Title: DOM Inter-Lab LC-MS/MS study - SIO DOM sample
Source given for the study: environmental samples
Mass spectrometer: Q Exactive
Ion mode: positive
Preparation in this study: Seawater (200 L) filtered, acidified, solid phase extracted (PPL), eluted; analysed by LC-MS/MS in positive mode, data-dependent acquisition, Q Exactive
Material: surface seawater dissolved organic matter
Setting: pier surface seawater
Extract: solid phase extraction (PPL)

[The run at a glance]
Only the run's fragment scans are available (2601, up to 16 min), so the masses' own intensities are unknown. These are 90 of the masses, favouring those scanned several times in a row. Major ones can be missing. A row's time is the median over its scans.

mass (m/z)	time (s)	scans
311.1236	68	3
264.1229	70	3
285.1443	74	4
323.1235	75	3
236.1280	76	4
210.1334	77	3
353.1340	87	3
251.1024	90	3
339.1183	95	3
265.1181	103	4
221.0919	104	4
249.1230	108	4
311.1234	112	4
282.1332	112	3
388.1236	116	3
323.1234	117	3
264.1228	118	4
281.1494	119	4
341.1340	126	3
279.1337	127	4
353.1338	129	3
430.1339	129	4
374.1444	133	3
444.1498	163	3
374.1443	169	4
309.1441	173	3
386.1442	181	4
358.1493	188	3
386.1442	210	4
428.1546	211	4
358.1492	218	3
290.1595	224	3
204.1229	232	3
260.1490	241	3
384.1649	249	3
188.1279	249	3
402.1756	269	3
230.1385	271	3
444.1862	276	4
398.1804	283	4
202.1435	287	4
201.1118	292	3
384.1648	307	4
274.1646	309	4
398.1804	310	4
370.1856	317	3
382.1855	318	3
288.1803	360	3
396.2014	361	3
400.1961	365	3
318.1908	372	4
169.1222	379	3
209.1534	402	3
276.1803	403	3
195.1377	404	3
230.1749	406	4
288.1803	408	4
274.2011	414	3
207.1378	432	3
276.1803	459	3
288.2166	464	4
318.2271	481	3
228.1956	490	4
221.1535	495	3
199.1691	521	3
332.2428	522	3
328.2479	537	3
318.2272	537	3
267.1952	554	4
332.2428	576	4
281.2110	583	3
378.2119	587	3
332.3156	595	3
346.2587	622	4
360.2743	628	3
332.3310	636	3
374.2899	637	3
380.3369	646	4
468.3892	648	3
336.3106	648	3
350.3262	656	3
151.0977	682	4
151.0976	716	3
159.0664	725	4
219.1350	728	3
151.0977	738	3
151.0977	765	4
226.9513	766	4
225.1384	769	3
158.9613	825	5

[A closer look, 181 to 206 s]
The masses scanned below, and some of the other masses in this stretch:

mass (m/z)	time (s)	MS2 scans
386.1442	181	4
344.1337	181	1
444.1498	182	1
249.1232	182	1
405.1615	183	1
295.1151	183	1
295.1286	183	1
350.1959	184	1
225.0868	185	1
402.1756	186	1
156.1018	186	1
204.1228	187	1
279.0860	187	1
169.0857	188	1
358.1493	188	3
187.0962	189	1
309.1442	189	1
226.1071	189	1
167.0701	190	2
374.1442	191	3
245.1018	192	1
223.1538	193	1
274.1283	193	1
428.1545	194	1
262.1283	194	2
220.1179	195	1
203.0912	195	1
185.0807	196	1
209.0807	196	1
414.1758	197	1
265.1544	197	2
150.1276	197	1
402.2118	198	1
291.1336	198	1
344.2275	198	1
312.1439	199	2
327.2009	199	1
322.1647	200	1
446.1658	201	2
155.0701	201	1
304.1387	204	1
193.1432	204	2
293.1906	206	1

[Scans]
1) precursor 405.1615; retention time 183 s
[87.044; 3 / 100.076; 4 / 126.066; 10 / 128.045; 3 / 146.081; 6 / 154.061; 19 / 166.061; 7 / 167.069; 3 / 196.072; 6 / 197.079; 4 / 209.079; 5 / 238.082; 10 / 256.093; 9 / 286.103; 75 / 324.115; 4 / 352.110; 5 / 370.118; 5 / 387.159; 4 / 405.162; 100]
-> Fragments with one fitting formula: 154.061 C6H8N3O2+, 146.081 C6H12NO3+, 126.066 C5H8N3O+, 100.076 C5H10NO+. Ranked ion formulas (unconfirmed): C15H25N4O9+ 0.30. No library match.

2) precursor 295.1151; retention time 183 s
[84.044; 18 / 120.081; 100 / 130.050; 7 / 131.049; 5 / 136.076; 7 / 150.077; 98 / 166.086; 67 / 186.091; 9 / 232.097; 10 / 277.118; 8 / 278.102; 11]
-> Fragments with one fitting formula: 166.086 C9H12NO2+, 150.077 C6H8N5+, 130.050 C5H8NO3+, 120.081 C8H10N+, 84.044 C4H6NO+. Possible markers: 120.081 (phenylalanine immonium), 84.044 (glutamate or glutamine fragment). No formula scored well. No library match.

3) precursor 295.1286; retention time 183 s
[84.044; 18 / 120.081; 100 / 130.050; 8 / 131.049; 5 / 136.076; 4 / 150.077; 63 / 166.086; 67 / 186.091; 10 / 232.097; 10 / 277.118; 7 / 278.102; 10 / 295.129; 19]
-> Precursor loses NH3 to 278.102, C5H7NO3 to 166.086. Likely Glutamylphenylalanine, NC(CCC(=O)NC(Cc1ccccc1)C(=O)O)C(=O)O (C14H18N2O5, [M+H]+). Class: Carboxylic acids and derivatives.
Candidates for C14H18N2O5 [M+H]+, with the chance of each:
  Glutamylphenylalanine, NC(CCC(=O)NC(Cc1ccccc1)C(=O)O)C(=O)O: 78%
  not listed: 22%

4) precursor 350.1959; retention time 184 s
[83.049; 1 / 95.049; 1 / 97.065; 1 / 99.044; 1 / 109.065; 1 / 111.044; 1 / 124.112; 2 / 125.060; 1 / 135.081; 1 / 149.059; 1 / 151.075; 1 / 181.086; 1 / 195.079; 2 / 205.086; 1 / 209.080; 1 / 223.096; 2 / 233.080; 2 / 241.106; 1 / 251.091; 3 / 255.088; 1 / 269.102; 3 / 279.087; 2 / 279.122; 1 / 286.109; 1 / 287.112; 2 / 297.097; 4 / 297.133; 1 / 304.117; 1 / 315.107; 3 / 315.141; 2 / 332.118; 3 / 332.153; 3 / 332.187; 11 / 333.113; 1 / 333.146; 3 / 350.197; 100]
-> Precursor loses H2O to 332.187. Fragments with one fitting formula: 125.060 C7H9O2+, 124.112 C8H14N+, 109.065 C7H9O+, 97.065 C6H9O+, 95.049 C6H7O+. No formula scored well. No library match.

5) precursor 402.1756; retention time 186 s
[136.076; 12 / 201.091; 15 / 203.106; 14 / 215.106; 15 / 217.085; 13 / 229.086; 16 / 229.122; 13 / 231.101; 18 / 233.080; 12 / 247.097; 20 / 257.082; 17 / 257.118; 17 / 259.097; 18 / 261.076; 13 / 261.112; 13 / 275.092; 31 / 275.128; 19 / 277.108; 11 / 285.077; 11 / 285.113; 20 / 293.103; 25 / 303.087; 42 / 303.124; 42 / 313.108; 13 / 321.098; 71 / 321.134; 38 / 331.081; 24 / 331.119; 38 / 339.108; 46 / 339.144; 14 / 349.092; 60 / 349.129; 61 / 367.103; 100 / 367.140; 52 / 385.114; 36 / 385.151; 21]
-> C18H28NO9+; most likely C18H24O9 as [M+NH4]+. No structure assigned.

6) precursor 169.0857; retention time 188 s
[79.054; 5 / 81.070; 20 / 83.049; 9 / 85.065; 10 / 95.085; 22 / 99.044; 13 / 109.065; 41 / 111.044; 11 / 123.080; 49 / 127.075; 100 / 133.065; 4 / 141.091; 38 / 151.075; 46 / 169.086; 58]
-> Precursor loses H2O to 151.075, CO to 141.091, C2H2O to 127.075, C2H4O2 to 109.065. Composition C9H13O3+; not identified further. A better scan would help confirm this.

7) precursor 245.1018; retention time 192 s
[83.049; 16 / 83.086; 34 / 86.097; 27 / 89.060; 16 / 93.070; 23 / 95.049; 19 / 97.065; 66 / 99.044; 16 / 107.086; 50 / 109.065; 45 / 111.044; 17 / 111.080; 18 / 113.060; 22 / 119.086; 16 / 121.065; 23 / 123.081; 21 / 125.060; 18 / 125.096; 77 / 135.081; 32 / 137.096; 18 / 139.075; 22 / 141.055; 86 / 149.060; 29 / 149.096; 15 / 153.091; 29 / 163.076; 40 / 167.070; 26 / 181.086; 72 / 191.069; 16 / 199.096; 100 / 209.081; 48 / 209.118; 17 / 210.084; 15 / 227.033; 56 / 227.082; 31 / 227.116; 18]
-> Precursor loses 2 H2O to 209.081, CH2O2 to 199.096, CH2O2 + H2O to 181.086, C5H8O4 to 113.060. Fragments with one fitting formula: 141.055 C7H9O3+, 125.096 C8H13O+, 109.065 C7H9O+, 107.086 C8H11+, 97.065 C6H9O+. No formula scored well. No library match.

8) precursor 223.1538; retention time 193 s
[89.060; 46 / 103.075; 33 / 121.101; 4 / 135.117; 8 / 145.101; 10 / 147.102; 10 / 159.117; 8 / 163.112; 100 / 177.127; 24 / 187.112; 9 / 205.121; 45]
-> C10H23O5+; most likely C10H22O5 as [M+H]+. No structure assigned.

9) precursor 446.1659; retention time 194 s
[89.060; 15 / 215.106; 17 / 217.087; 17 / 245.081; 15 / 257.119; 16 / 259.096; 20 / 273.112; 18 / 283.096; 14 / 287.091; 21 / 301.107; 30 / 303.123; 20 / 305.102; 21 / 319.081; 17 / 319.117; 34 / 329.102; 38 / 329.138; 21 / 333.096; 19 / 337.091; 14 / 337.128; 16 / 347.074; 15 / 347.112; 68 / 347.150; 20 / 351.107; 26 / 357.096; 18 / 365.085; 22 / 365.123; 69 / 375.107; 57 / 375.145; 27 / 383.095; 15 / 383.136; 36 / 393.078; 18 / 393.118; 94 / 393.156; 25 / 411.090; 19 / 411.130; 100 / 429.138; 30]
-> Precursor loses H2O + NH3 to 411.130. C19H28NO11+; most likely C19H24O11 as [M+NH4]+. No structure assigned.

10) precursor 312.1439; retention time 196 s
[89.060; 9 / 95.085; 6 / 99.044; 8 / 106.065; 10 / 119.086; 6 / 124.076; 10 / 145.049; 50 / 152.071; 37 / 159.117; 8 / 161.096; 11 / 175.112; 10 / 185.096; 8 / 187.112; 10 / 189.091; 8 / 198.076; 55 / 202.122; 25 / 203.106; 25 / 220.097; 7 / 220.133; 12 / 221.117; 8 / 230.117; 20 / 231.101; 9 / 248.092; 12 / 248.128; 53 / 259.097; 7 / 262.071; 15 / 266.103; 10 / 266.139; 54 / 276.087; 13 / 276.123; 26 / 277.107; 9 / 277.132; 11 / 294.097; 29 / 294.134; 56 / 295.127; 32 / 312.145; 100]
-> Precursor loses H2O to 294.134, 2 H2O to 276.123, CH2O2 to 266.139, CH2O2 + H2O to 248.128. [M+H]+ of C15H21NO6; a weak lead is Domoic acid, CC(=CC=CC(C)C(=O)O)C1CNC(C(=O)O)C1CC(=O)O or something close to it.
Candidates for C15H21NO6 [M+H]+, with the chance of each:
  Domoic acid, CC(=CC=CC(C)C(=O)O)C1CNC(C(=O)O)C1CC(=O)O: 44%
  not listed: 56%

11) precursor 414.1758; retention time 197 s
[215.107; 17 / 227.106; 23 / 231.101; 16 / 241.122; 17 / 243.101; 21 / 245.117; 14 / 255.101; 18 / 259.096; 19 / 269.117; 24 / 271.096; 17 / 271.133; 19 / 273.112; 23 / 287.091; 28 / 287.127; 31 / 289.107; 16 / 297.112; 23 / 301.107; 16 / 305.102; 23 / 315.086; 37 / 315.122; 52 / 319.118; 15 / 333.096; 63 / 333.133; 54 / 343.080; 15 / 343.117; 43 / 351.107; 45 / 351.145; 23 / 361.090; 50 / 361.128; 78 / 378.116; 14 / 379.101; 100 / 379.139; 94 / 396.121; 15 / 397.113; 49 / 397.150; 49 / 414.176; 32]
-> Precursor loses NH3 to 397.150, H2O + NH3 to 379.139. C19H28NO9+; most likely C19H24O9 as [M+NH4]+. No structure assigned.

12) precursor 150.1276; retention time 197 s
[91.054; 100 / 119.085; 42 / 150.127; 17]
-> Precursor loses CH5N to 119.085, C3H9N to 91.054. Composition C10H16N+; not identified further. Class: Benzene and substituted derivatives.

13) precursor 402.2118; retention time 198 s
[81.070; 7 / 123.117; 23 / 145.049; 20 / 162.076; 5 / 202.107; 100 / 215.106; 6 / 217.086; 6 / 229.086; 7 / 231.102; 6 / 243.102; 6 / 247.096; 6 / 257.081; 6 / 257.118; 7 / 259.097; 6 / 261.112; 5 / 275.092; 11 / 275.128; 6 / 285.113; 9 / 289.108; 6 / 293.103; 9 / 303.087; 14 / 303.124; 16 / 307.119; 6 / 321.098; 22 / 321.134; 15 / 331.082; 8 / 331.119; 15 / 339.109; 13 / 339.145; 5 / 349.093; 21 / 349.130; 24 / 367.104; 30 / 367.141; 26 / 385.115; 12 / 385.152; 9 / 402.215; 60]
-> Fragments with one fitting formula: 162.076 C6H12NO4+, 145.049 C6H9O4+, 123.117 C9H15+, 81.070 C6H9+. No formula scored well. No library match.

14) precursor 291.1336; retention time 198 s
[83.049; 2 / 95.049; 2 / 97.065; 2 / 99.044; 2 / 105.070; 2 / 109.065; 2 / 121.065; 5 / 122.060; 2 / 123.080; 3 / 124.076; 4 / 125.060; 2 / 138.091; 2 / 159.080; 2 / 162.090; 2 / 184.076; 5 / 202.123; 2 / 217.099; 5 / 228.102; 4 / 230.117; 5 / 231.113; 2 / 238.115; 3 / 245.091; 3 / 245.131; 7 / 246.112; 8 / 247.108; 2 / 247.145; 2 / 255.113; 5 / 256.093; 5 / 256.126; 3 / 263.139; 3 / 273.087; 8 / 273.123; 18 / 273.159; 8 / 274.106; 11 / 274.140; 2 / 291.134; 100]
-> Precursor loses NH3 to 274.106, H2O to 273.123, 2 H2O to 255.113, CH3NO to 246.112. C15H19N2O4+; most likely C15H18N2O4 as [M+H]+. No structure assigned.

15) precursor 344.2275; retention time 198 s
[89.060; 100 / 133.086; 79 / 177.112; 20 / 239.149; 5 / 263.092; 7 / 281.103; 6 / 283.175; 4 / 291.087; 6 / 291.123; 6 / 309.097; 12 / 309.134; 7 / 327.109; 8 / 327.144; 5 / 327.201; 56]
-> [M+NH4]+ of C14H30O8: heptaethylene glycol, OCCOCCOCCOCCOCCOCCOCCO, or an isomer much like it.
Candidates for C14H30O8 [M+NH4]+, with the chance of each:
  heptaethylene glycol, OCCOCCOCCOCCOCCOCCOCCO: 15%
  not listed: 85%

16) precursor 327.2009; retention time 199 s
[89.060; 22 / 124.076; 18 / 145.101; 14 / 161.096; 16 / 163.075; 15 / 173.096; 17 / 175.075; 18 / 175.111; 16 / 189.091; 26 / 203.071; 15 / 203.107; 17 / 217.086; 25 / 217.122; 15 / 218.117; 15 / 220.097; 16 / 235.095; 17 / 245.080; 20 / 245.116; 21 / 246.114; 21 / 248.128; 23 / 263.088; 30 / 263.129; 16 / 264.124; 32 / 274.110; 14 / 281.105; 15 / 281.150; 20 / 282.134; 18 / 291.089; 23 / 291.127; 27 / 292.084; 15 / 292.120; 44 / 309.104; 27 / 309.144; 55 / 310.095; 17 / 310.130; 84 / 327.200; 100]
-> Appears at about the same time as scan 15, and the two masses fit one molecule, C14H30O8, as [M+NH4]+ there and [M+H]+ here. So this ion is probably C14H31O8+.

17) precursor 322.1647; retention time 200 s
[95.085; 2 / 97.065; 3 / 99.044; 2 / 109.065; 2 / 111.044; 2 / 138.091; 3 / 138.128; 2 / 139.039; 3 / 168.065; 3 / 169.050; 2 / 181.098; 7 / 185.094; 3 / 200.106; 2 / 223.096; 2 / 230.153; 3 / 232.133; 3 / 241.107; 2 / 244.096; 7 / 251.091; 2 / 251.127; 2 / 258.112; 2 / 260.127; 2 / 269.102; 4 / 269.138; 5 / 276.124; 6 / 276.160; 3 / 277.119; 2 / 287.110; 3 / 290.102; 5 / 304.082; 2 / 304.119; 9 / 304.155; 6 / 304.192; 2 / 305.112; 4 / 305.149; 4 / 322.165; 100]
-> Precursor loses H2O to 304.155, CH2O2 to 276.160, C2H6O to 276.124. Ion formula probably C17H24NO5+.

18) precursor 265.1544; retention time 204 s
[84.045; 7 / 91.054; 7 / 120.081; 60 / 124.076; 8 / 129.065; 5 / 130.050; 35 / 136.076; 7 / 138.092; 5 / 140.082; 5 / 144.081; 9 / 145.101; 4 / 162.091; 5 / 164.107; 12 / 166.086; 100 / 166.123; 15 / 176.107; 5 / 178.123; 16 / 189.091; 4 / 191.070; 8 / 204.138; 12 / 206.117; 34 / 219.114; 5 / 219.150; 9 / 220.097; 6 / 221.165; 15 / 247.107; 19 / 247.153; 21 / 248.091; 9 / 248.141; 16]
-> Precursor loses CO2 to 221.165. Fragments with one fitting formula: 166.123 C10H16NO+, 166.086 C9H12NO2+, 164.107 C10H14NO+, 130.050 C5H8NO3+, 120.081 C8H10N+. Possible markers: 120.081 (phenylalanine immonium). Ranked ion formulas (unconfirmed): C14H21N2O3+ 0.85. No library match.

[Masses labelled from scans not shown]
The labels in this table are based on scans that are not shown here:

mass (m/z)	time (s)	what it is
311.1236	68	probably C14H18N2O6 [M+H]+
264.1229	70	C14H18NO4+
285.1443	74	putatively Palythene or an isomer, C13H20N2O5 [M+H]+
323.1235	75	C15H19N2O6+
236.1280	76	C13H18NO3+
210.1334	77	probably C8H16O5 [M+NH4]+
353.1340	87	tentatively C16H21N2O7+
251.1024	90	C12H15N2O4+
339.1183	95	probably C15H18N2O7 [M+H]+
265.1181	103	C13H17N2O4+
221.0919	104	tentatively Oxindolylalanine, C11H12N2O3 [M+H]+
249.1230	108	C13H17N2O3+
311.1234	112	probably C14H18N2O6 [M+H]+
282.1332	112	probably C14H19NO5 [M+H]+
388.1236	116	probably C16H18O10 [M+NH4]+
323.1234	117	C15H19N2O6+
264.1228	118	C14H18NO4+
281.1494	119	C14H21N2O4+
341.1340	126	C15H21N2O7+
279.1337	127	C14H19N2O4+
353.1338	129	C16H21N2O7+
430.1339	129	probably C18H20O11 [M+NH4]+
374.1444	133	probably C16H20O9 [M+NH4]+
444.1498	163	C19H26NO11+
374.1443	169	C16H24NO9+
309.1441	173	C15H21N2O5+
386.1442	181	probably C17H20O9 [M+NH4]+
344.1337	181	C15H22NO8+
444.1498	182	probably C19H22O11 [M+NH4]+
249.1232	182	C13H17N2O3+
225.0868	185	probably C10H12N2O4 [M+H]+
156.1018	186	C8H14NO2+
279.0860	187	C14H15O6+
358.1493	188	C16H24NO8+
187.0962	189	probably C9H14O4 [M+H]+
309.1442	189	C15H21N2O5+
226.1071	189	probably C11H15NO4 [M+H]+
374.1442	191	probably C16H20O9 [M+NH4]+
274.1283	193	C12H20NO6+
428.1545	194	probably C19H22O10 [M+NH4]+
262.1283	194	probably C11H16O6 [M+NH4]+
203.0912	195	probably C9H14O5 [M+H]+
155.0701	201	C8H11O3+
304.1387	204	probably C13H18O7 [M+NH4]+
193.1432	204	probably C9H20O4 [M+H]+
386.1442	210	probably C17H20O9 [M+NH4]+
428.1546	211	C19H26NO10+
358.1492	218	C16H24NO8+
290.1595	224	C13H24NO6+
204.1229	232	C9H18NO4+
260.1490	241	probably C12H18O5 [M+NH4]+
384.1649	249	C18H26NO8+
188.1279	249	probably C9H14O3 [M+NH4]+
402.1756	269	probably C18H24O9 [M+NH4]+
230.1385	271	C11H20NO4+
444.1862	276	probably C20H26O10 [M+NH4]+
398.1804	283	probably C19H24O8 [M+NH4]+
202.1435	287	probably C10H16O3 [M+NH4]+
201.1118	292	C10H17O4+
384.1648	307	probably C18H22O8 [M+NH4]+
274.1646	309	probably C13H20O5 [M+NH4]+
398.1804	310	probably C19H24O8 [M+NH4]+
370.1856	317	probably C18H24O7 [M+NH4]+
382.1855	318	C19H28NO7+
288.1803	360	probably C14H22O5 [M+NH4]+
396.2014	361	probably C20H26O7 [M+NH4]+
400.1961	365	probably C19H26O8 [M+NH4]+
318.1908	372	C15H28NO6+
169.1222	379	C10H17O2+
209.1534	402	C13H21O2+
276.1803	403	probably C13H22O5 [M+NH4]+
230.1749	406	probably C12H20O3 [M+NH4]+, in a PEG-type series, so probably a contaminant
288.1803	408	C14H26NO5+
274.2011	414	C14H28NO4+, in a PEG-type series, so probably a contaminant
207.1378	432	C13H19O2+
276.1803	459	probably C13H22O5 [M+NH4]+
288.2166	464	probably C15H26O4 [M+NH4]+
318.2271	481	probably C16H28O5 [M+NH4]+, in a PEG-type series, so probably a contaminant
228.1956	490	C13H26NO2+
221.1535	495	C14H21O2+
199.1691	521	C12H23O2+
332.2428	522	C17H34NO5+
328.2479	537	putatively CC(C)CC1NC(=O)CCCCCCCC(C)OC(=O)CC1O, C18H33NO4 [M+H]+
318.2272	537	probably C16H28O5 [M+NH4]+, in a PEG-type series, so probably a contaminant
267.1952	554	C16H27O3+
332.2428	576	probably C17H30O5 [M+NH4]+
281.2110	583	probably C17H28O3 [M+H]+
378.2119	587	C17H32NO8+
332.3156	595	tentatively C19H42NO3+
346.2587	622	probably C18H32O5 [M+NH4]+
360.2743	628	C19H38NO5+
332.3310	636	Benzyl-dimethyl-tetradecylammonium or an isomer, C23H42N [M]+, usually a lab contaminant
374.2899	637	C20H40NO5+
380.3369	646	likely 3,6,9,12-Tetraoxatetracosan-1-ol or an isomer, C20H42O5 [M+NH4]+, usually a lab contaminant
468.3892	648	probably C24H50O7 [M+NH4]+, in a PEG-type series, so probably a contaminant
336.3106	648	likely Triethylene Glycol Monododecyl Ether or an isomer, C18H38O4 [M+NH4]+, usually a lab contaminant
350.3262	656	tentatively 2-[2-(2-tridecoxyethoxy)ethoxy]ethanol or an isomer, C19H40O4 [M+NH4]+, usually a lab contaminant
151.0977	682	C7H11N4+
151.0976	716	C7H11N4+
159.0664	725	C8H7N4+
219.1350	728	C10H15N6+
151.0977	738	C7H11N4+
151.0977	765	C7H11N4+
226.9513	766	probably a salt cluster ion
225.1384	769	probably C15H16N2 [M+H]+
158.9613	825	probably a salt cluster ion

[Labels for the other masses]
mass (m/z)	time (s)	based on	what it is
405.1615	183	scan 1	unknown
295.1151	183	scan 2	unknown
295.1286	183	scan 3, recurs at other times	likely Glutamylphenylalanine, C14H18N2O5 [M+H]+ (perhaps background, or a peak's tail)
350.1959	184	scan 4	unknown
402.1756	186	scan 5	probably C18H24O9 [M+NH4]+
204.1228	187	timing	probably [M+NH4]+ of the molecule that gives 187.0962 (C9H14O4)
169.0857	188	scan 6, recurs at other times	probably C9H13O3+ (perhaps background, or a peak's tail)
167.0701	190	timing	probably [M+H-2H2O]+ of the molecule that gives 203.0912 (C9H14O5)
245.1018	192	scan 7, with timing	probably [M+H]+ of the molecule that gives 262.1283 (C11H16O6)
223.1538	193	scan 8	probably C10H22O5 [M+H]+
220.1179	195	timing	probably [M+NH4]+ of the molecule that gives 203.0912 (C9H14O5)
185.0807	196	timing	probably [M+H-H2O]+ of the molecule that gives 203.0912 (C9H14O5)
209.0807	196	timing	probably [M+H-2H2O]+ of the molecule that gives 262.1283 (C11H16O6)
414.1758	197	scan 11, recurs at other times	probably C19H24O9 [M+NH4]+ (perhaps background, or a peak's tail)
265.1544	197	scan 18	unknown
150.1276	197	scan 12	C10H16N+
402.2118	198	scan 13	unknown
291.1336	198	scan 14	probably C15H18N2O4 [M+H]+
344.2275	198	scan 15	heptaethylene glycol or an isomer, C14H30O8 [M+NH4]+, usually a lab contaminant
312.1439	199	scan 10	tentatively Domoic acid or an isomer, C15H21NO6 [M+H]+
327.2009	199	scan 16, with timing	probably [M+H]+ of the molecule that gives 344.2275 (heptaethylene glycol or an isomer), usually a lab contaminant
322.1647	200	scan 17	tentatively C17H24NO5+
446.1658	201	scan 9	probably C19H24O11 [M+NH4]+
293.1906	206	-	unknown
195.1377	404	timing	probably [M+H-H2O]+ of the molecule that gives 230.1749 (C12H20O3), in a PEG-type series, so probably a contaminant

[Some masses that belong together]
- At 189 s, 2 masses probably come from one molecule, C9H14O4: 187.0962 [M+H]+ and 204.1228 [M+NH4]+.
- At 194 s, 3 masses probably come from one molecule, C11H16O6: 262.1283 [M+NH4]+, 245.1018 [M+H]+ and 209.0807 [M+H-2H2O]+.
- At 195 s, 4 masses probably come from one molecule, C9H14O5: 203.0912 [M+H]+, 220.1179 [M+NH4]+, 185.0807 [M+H-H2O]+ and 167.0701 [M+H-2H2O]+.
- At 198 s, 2 masses probably come from one molecule, heptaethylene glycol or an isomer (C14H30O8), usually a lab contaminant: 344.2275 [M+NH4]+ and 327.2009 [M+H]+.
- At 406 s, 2 masses probably come from one molecule, C12H20O3, in a PEG-type series, so probably a contaminant: 230.1749 [M+NH4]+ and 195.1377 [M+H-H2O]+.